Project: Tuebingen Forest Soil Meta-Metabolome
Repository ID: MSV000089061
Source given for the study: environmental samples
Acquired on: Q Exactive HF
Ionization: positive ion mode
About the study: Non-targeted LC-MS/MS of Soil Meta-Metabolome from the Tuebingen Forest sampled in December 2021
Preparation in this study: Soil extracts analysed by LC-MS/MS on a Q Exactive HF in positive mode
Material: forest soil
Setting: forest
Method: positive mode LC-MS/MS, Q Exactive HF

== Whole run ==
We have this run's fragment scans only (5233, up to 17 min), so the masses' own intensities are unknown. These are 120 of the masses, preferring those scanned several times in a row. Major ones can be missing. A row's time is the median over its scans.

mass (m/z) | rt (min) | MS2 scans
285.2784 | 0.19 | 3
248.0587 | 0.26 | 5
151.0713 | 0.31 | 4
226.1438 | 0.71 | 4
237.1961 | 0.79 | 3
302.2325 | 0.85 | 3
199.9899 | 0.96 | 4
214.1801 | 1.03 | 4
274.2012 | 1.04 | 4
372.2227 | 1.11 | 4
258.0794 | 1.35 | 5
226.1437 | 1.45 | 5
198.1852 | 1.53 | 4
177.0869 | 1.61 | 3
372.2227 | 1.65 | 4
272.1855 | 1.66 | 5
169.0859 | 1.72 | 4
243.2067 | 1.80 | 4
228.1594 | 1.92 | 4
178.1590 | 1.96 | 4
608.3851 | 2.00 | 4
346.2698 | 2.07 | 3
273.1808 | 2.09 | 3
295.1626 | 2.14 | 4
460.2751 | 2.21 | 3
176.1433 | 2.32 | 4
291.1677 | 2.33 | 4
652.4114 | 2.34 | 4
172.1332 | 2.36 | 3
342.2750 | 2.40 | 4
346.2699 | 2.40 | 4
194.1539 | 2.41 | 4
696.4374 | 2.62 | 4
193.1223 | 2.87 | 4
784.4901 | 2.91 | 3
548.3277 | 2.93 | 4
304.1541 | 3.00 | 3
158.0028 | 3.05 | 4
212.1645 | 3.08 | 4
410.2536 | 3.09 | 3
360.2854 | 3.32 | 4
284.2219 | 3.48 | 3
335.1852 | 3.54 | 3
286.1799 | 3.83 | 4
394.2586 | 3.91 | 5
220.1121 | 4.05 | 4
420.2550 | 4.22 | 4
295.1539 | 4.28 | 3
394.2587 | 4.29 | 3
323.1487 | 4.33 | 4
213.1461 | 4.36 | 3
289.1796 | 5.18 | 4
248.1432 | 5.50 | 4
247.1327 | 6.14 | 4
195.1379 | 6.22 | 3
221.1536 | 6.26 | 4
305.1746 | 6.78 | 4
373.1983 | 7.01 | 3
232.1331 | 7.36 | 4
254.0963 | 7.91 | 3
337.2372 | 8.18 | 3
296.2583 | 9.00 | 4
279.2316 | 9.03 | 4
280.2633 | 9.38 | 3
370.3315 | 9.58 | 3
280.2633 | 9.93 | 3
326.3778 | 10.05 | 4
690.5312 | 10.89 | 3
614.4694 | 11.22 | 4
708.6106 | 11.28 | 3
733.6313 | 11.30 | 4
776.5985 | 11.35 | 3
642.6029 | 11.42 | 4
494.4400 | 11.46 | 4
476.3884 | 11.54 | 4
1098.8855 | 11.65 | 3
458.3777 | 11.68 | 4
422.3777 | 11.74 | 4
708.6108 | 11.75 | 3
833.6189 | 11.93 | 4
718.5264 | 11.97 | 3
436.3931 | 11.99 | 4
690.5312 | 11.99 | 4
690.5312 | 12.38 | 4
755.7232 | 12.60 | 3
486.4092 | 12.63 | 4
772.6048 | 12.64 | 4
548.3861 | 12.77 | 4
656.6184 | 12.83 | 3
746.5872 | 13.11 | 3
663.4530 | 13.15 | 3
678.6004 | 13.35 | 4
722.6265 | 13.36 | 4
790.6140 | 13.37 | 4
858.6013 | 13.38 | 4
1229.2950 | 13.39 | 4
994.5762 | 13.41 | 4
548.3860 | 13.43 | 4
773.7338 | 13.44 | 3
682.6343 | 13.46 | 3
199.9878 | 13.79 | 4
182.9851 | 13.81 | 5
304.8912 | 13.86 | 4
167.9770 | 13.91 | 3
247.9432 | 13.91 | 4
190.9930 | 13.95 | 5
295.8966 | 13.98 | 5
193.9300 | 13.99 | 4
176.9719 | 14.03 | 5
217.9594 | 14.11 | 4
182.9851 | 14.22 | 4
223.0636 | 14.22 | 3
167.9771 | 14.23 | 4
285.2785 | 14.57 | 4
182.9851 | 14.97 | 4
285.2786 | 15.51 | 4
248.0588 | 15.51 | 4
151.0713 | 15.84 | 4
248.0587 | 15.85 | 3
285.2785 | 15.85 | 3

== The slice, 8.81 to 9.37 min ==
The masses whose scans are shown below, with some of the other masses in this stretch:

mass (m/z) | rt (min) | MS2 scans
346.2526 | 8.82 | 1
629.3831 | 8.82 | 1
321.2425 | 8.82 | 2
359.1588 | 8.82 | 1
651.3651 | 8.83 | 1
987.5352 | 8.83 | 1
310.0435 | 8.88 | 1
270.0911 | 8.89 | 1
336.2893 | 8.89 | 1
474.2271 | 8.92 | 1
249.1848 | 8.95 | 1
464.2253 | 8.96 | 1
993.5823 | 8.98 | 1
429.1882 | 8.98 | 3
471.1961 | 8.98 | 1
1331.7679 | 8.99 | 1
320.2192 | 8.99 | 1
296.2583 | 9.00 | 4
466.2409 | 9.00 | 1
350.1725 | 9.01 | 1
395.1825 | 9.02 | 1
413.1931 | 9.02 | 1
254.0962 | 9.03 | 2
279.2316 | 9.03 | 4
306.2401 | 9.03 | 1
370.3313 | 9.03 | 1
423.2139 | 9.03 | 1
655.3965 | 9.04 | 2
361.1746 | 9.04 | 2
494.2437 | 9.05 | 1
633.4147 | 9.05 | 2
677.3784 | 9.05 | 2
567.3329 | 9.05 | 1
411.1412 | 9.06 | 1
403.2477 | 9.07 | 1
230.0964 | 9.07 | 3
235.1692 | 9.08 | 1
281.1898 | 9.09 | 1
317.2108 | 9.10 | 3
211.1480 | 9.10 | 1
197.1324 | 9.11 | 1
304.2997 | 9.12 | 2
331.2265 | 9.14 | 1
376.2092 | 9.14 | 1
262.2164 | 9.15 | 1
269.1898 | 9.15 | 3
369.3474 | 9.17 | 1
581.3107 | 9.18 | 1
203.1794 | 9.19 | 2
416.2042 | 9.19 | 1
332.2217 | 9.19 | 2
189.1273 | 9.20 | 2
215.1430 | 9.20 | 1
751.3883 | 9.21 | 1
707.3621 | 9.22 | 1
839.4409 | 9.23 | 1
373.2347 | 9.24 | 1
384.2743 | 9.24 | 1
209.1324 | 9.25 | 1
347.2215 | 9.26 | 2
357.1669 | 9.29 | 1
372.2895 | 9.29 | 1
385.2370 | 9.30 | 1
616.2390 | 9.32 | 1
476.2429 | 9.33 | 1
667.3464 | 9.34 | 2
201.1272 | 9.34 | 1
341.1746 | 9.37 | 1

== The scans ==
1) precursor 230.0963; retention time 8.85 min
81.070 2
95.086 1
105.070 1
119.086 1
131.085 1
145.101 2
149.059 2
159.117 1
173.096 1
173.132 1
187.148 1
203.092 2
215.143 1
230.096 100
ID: Fragments with one fitting formula: 119.086 C9H11+, 105.070 C8H9+, 95.086 C7H11+, 81.070 C6H9+.

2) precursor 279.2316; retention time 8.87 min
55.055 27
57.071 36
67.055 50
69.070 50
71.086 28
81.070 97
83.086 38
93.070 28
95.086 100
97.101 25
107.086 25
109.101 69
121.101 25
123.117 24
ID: Composition C18H31O2+; not identified further. Confidence 1.00. Likely class: Fatty Acyls.
Assigned peaks: 123.117 = C9H15+ | 109.101 = C8H13+ | 107.086 = C8H11+ | 97.101 = C7H13+ | 95.086 = C7H11+ | 93.070 = C7H9+ | 83.086 = C6H11+ | 81.070 = C6H9+ | 71.086 = C5H11+ | 69.070 = C5H9+ | 67.055 = C5H7+ | 57.071 = C4H9+ | 55.055 = C4H7+

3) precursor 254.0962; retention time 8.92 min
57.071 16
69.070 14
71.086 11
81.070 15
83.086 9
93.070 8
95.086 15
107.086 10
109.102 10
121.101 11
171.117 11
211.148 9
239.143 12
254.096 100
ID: Fragments with one fitting formula: 171.117 C13H15+, 109.102 C8H13+, 107.086 C8H11+, 95.086 C7H11+, 93.070 C7H9+, 83.086 C6H11+, 81.070 C6H9+, 69.070 C5H9+.

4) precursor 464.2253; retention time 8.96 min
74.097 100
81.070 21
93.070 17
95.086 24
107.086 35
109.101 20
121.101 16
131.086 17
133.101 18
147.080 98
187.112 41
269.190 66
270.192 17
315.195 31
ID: Fragments with one fitting formula: 147.080 C10H11O+, 109.101 C8H13+, 107.086 C8H11+, 95.086 C7H11+, 93.070 C7H9+, 81.070 C6H9+, 74.097 C4H12N+. Formula candidates: C28H34NO3S+, score 0.35; C22H35NNaO8+, score 0.17.

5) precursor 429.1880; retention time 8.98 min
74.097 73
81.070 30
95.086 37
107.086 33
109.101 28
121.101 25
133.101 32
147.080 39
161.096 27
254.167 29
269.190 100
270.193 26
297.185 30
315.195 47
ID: Likely formula C22H30O7 ([M+Na]+, ion C22H30NaO7+). A better scan would help confirm this. Confidence 0.73.
Assigned peaks: 297.185 = C20H25O2+ | 269.190 = C19H25O+ | 254.167 = C18H22O+• | 161.096 = C11H13O+ | 147.080 = C10H11O+ | 109.101 = C8H13+ | 107.086 = C8H11+ | 95.086 = C7H11+ | 81.070 = C6H9+

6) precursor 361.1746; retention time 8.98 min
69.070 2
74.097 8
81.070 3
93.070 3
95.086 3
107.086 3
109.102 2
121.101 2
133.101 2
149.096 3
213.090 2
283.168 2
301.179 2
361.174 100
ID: Fragments with one fitting formula: 149.096 C10H13O+, 109.102 C8H13+, 107.086 C8H11+, 95.086 C7H11+, 93.070 C7H9+, 81.070 C6H9+, 74.097 C4H12N+, 69.070 C5H9+.

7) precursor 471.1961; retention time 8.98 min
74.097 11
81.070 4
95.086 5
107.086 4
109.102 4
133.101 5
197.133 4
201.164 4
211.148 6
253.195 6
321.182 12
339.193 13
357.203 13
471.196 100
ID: Fragments with one fitting formula: 109.102 C8H13+, 107.086 C8H11+, 95.086 C7H11+, 81.070 C6H9+, 74.097 C4H12N+.

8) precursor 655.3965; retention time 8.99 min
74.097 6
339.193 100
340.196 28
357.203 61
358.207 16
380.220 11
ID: Tentative composition C40H56NaO6+. Confidence 0.86.
Assigned peaks: 380.220 = C21H32O6+• | 357.203 = C20H30NaO4+ | 339.193 = C20H28NaO3+

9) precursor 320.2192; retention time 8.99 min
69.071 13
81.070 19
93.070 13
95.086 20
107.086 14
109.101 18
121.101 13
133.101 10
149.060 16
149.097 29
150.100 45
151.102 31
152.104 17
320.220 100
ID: Fragments with one fitting formula: 109.101 C8H13+, 107.086 C8H11+, 95.086 C7H11+, 93.070 C7H9+, 81.070 C6H9+.

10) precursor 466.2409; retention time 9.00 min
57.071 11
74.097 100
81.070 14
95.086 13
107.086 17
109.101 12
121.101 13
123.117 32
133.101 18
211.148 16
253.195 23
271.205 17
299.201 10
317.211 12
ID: Fragments with one fitting formula: 123.117 C9H15+, 109.101 C8H13+, 107.086 C8H11+, 95.086 C7H11+, 81.070 C6H9+, 74.097 C4H12N+.

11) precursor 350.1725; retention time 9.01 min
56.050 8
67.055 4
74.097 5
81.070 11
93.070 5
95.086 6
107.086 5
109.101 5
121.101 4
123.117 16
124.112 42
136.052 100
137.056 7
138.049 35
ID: Fragments with one fitting formula: 124.112 C8H14N+, 123.117 C9H15+, 95.086 C7H11+, 93.070 C7H9+, 81.070 C6H9+, 74.097 C4H12N+.

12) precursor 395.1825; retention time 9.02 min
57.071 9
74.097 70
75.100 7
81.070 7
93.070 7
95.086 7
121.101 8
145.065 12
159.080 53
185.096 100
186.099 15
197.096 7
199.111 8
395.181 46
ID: Likely formula C22H28O5 ([M+Na]+, ion C22H28NaO5+). Confidence 0.82.
Assigned peaks: 395.181 = C22H28NaO5+ (precursor) | 199.111 = C14H15O+ | 197.096 = C14H13O+ | 185.096 = C13H13O+ | 159.080 = C11H11O+ | 145.065 = C10H9O+ | 95.086 = C7H11+ | 93.070 = C7H9+ | 81.070 = C6H9+ | 57.071 = C4H9+

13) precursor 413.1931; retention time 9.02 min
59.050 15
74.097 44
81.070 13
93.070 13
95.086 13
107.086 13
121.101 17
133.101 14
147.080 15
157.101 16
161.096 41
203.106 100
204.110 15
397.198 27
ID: Likely formula C22H30O6 ([M+Na]+, ion C22H30NaO6+). Confidence 0.81.
Assigned peaks: 203.106 = C13H15O2+ | 161.096 = C11H13O+ | 157.101 = C12H13+ | 147.080 = C10H11O+ | 107.086 = C8H11+ | 95.086 = C7H11+ | 93.070 = C7H9+ | 81.070 = C6H9+ | 59.050 = C3H7O+

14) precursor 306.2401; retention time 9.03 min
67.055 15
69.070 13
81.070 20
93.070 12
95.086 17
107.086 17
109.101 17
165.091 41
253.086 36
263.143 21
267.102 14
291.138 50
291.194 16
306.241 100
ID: Fragments with one fitting formula: 109.101 C8H13+, 95.086 C7H11+, 93.070 C7H9+, 81.070 C6H9+, 69.070 C5H9+.

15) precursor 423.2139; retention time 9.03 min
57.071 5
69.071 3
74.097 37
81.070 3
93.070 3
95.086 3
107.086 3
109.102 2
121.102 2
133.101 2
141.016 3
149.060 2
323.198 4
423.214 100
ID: Tentative composition C24H32NaO5+. This ion alone may not settle the call.

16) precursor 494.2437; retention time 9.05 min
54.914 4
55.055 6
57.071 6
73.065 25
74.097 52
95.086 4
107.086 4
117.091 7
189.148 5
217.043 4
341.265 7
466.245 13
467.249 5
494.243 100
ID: Fragments with one fitting formula: 117.091 C6H13O2+, 107.086 C8H11+, 95.086 C7H11+, 74.097 C4H12N+, 73.065 C4H9O+. Formula candidates: C31H32N3O3+, score 0.41.

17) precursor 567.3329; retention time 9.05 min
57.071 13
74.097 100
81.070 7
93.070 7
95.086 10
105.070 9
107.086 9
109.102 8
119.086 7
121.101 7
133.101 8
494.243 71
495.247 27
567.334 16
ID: Fragments with one fitting formula: 119.086 C9H11+, 109.102 C8H13+, 107.086 C8H11+, 105.070 C8H9+, 95.086 C7H11+, 93.070 C7H9+, 81.070 C6H9+, 74.097 C4H12N+. Formula candidates: C35H43N4O3+, score 0.09.

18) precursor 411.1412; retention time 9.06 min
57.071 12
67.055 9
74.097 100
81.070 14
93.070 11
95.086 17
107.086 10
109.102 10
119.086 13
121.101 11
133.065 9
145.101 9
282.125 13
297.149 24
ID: Fragments with one fitting formula: 119.086 C9H11+, 109.102 C8H13+, 107.086 C8H11+, 95.086 C7H11+, 93.070 C7H9+, 81.070 C6H9+, 74.097 C4H12N+.

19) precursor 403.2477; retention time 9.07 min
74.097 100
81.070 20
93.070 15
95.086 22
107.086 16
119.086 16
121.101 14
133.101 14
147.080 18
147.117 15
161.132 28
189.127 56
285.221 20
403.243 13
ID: Composition C24H35O5+; not identified further. Confidence 0.97. Likely class: Prenol lipids.
Assigned peaks: 285.221 = C20H29O+ | 189.127 = C13H17O+ | 161.132 = C12H17+ | 147.080 = C10H11O+ | 119.086 = C9H11+ | 107.086 = C8H11+ | 95.086 = C7H11+ | 93.070 = C7H9+ | 81.070 = C6H9+

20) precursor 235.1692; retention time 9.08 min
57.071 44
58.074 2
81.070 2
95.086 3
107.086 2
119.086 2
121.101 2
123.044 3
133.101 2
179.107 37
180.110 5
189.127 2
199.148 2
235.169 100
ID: Likely 3,5-Ditert-butyl-4-hydroxybenzaldehyde, CC(C)(C)c1cc(C=O)cc(C(C)(C)C)c1O (C15H22O2, [M+H]+). Confidence 0.84.
Assigned peaks: 235.169 = C15H23O2+ (precursor) | 199.148 = C15H19+ | 189.127 = C13H17O+ | 179.107 = C11H15O2+ (*c1cc(C=O)cc(C(C)(C)C)c1O) | 123.044 = C7H7O2+ | 119.086 = C9H11+ | 107.086 = C8H11+ | 95.086 = C7H11+ | 81.070 = C6H9+ | 57.071 = C4H9+ (*C(C)(C)C)
Chance of each structure for C15H22O2 [M+H]+: 3,5-Ditert-butyl-4-hydroxybenzaldehyde, CC(C)(C)c1cc(C=O)cc(C(C)(C)C)c1O, p=0.84 | 3,5-Di-tert-butylsalicylaldehyde, CC(C)(C)c1cc(C=O)c(O)c(C(C)(C)C)c1, p=0.06 | something else, p=0.10

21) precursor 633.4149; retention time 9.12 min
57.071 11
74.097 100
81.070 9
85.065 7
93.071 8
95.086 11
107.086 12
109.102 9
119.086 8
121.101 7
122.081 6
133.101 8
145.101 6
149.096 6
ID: Tentative composition C40H57O6+. Some main peaks are unassigned, so the spectrum may be mixed.

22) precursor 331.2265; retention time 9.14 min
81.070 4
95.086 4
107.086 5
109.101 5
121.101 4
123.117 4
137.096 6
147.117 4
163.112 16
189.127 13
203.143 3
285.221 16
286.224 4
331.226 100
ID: Likely formula C21H30O3 ([M+H]+, ion C21H31O3+). Confidence 0.98. Likely class: Prenol lipids.
Assigned peaks: 331.226 = C21H31O3+ (precursor) | 203.143 = C14H19O+ | 189.127 = C13H17O+ | 163.112 = C11H15O+ | 137.096 = C9H13O+ | 123.117 = C9H15+ | 109.101 = C8H13+ | 107.086 = C8H11+ | 95.086 = C7H11+ | 81.070 = C6H9+

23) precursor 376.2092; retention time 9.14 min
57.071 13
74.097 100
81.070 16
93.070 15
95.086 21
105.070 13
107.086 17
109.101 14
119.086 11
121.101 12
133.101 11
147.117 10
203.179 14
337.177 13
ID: Fragments with one fitting formula: 119.086 C9H11+, 109.101 C8H13+, 107.086 C8H11+, 105.070 C8H9+, 95.086 C7H11+, 93.070 C7H9+, 81.070 C6H9+, 74.097 C4H12N+.

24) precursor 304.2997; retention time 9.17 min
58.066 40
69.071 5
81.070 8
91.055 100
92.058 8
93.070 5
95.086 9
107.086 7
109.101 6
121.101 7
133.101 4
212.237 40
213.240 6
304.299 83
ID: [M]+ of C21H38N: Benzododecinium, CCCCCCCCCCCC[N+](C)(C)Cc1ccccc1, or an isomer much like it. Confidence 0.90. Likely class: Benzene and substituted derivatives.
Assigned peaks: 304.299 = C21H38N+ (precursor) | 212.237 = C14H30N+ | 109.101 = C8H13+ | 107.086 = C8H11+ | 95.086 = C7H11+ | 93.070 = C7H9+ | 91.055 = C7H7+ | 81.070 = C6H9+ | 69.071 = C5H9+ | 58.066 = C3H8N+

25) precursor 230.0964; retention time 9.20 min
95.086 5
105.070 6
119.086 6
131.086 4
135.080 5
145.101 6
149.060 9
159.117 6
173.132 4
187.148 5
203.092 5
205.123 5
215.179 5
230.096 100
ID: Fragments with one fitting formula: 135.080 C9H11O+, 105.070 C8H9+, 95.086 C7H11+.

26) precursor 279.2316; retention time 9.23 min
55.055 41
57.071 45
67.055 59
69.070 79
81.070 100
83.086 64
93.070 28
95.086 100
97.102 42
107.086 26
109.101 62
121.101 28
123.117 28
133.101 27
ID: Composition C18H31O2+; not identified further. Confidence 1.00. Likely class: Fatty Acyls.
Assigned peaks: 123.117 = C9H15+ | 109.101 = C8H13+ | 107.086 = C8H11+ | 97.102 = C7H13+ | 95.086 = C7H11+ | 93.070 = C7H9+ | 83.086 = C6H11+ | 81.070 = C6H9+ | 69.070 = C5H9+ | 67.055 = C5H7+ | 57.071 = C4H9+ | 55.055 = C4H7+

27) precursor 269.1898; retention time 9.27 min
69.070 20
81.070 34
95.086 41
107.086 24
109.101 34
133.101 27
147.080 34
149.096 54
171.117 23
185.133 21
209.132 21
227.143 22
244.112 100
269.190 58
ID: Composition C19H25O+; not identified further. Confidence 0.99.
Assigned peaks: 269.190 = C19H25O+ (precursor) | 227.143 = C16H19O+ | 209.132 = C16H17+ | 185.133 = C14H17+ | 171.117 = C13H15+ | 149.096 = C10H13O+ | 147.080 = C10H11O+ | 109.101 = C8H13+ | 107.086 = C8H11+ | 95.086 = C7H11+ | 81.070 = C6H9+ | 69.070 = C5H9+

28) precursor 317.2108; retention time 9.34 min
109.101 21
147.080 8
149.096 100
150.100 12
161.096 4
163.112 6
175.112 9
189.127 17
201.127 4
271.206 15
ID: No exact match. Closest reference: 12-Hydroxyabietic acid, CC(C)C1=CC2=CCC3C(C)(C(=O)O)CCCC3(C)C2CC1O ([M+H-H2O]+ 301.2162), shifted by +15.9949 (+O). 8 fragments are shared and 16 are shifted. Ion formula C20H29O3+. The scaffold is a hypothesis.
Assigned peaks: 271.206 = C19H27O+ | 201.127 = C14H17O+ | 189.127 = C13H17O+ | 175.112 = C12H15O+ | 163.112 = C11H15O+ | 161.096 = C11H13O+ | 149.096 = C10H13O+ | 147.080 = C10H11O+ | 109.101 = C8H13+

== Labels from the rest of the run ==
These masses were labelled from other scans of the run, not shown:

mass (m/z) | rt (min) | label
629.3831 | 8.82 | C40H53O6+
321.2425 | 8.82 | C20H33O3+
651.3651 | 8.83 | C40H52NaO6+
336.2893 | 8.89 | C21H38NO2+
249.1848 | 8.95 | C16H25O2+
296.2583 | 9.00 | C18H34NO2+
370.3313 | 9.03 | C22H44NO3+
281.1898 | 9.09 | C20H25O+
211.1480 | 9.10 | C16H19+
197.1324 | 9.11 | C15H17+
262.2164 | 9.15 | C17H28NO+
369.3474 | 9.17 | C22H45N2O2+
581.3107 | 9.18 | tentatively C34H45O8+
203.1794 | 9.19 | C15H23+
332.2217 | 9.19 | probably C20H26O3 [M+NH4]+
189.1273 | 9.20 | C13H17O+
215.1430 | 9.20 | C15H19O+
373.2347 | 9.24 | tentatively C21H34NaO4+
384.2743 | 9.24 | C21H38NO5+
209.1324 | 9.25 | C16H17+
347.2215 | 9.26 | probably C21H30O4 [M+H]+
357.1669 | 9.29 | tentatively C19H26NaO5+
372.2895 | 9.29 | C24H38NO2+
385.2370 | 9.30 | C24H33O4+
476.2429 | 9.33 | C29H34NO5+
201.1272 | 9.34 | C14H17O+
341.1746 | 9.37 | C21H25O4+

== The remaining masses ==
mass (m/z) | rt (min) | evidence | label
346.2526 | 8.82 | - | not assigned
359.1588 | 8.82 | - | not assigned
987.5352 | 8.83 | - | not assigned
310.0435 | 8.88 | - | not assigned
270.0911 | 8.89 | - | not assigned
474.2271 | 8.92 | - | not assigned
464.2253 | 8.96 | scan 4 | not assigned
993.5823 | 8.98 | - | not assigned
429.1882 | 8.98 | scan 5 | probably C22H30O7 [M+Na]+
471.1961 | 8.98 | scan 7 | not assigned
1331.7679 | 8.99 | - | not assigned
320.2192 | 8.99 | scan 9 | not assigned
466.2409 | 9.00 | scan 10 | not assigned
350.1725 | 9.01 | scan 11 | not assigned
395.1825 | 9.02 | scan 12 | probably C22H28O5 [M+Na]+
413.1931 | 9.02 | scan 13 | probably C22H30O6 [M+Na]+
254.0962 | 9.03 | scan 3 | not assigned
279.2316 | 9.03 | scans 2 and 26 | C18H31O2+
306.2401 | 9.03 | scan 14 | not assigned
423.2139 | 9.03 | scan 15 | tentatively C24H32NaO5+
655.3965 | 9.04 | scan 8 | tentatively C40H56NaO6+
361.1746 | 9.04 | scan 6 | not assigned
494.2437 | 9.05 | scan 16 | not assigned
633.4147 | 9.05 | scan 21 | tentatively C40H57O6+ (the spectrum may be mixed)
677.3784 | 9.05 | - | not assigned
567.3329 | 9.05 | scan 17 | not assigned
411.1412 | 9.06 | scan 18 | not assigned
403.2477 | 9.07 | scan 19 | C24H35O5+
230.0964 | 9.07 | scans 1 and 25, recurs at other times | not assigned (perhaps background, or a peak's tail)
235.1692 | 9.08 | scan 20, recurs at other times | likely 3,5-Ditert-butyl-4-hydroxybenzaldehyde, C15H22O2 [M+H]+, usually a lab contaminant (perhaps background, or a peak's tail)
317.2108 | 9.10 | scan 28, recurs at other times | C20H29O3+ (perhaps background, or a peak's tail)
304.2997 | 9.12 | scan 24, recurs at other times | Benzododecinium or an isomer, C21H38N [M]+, usually a lab contaminant (perhaps background, or a peak's tail)
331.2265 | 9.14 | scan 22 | probably C21H30O3 [M+H]+
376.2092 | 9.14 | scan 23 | not assigned
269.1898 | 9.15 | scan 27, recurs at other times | C19H25O+ (perhaps background, or a peak's tail)
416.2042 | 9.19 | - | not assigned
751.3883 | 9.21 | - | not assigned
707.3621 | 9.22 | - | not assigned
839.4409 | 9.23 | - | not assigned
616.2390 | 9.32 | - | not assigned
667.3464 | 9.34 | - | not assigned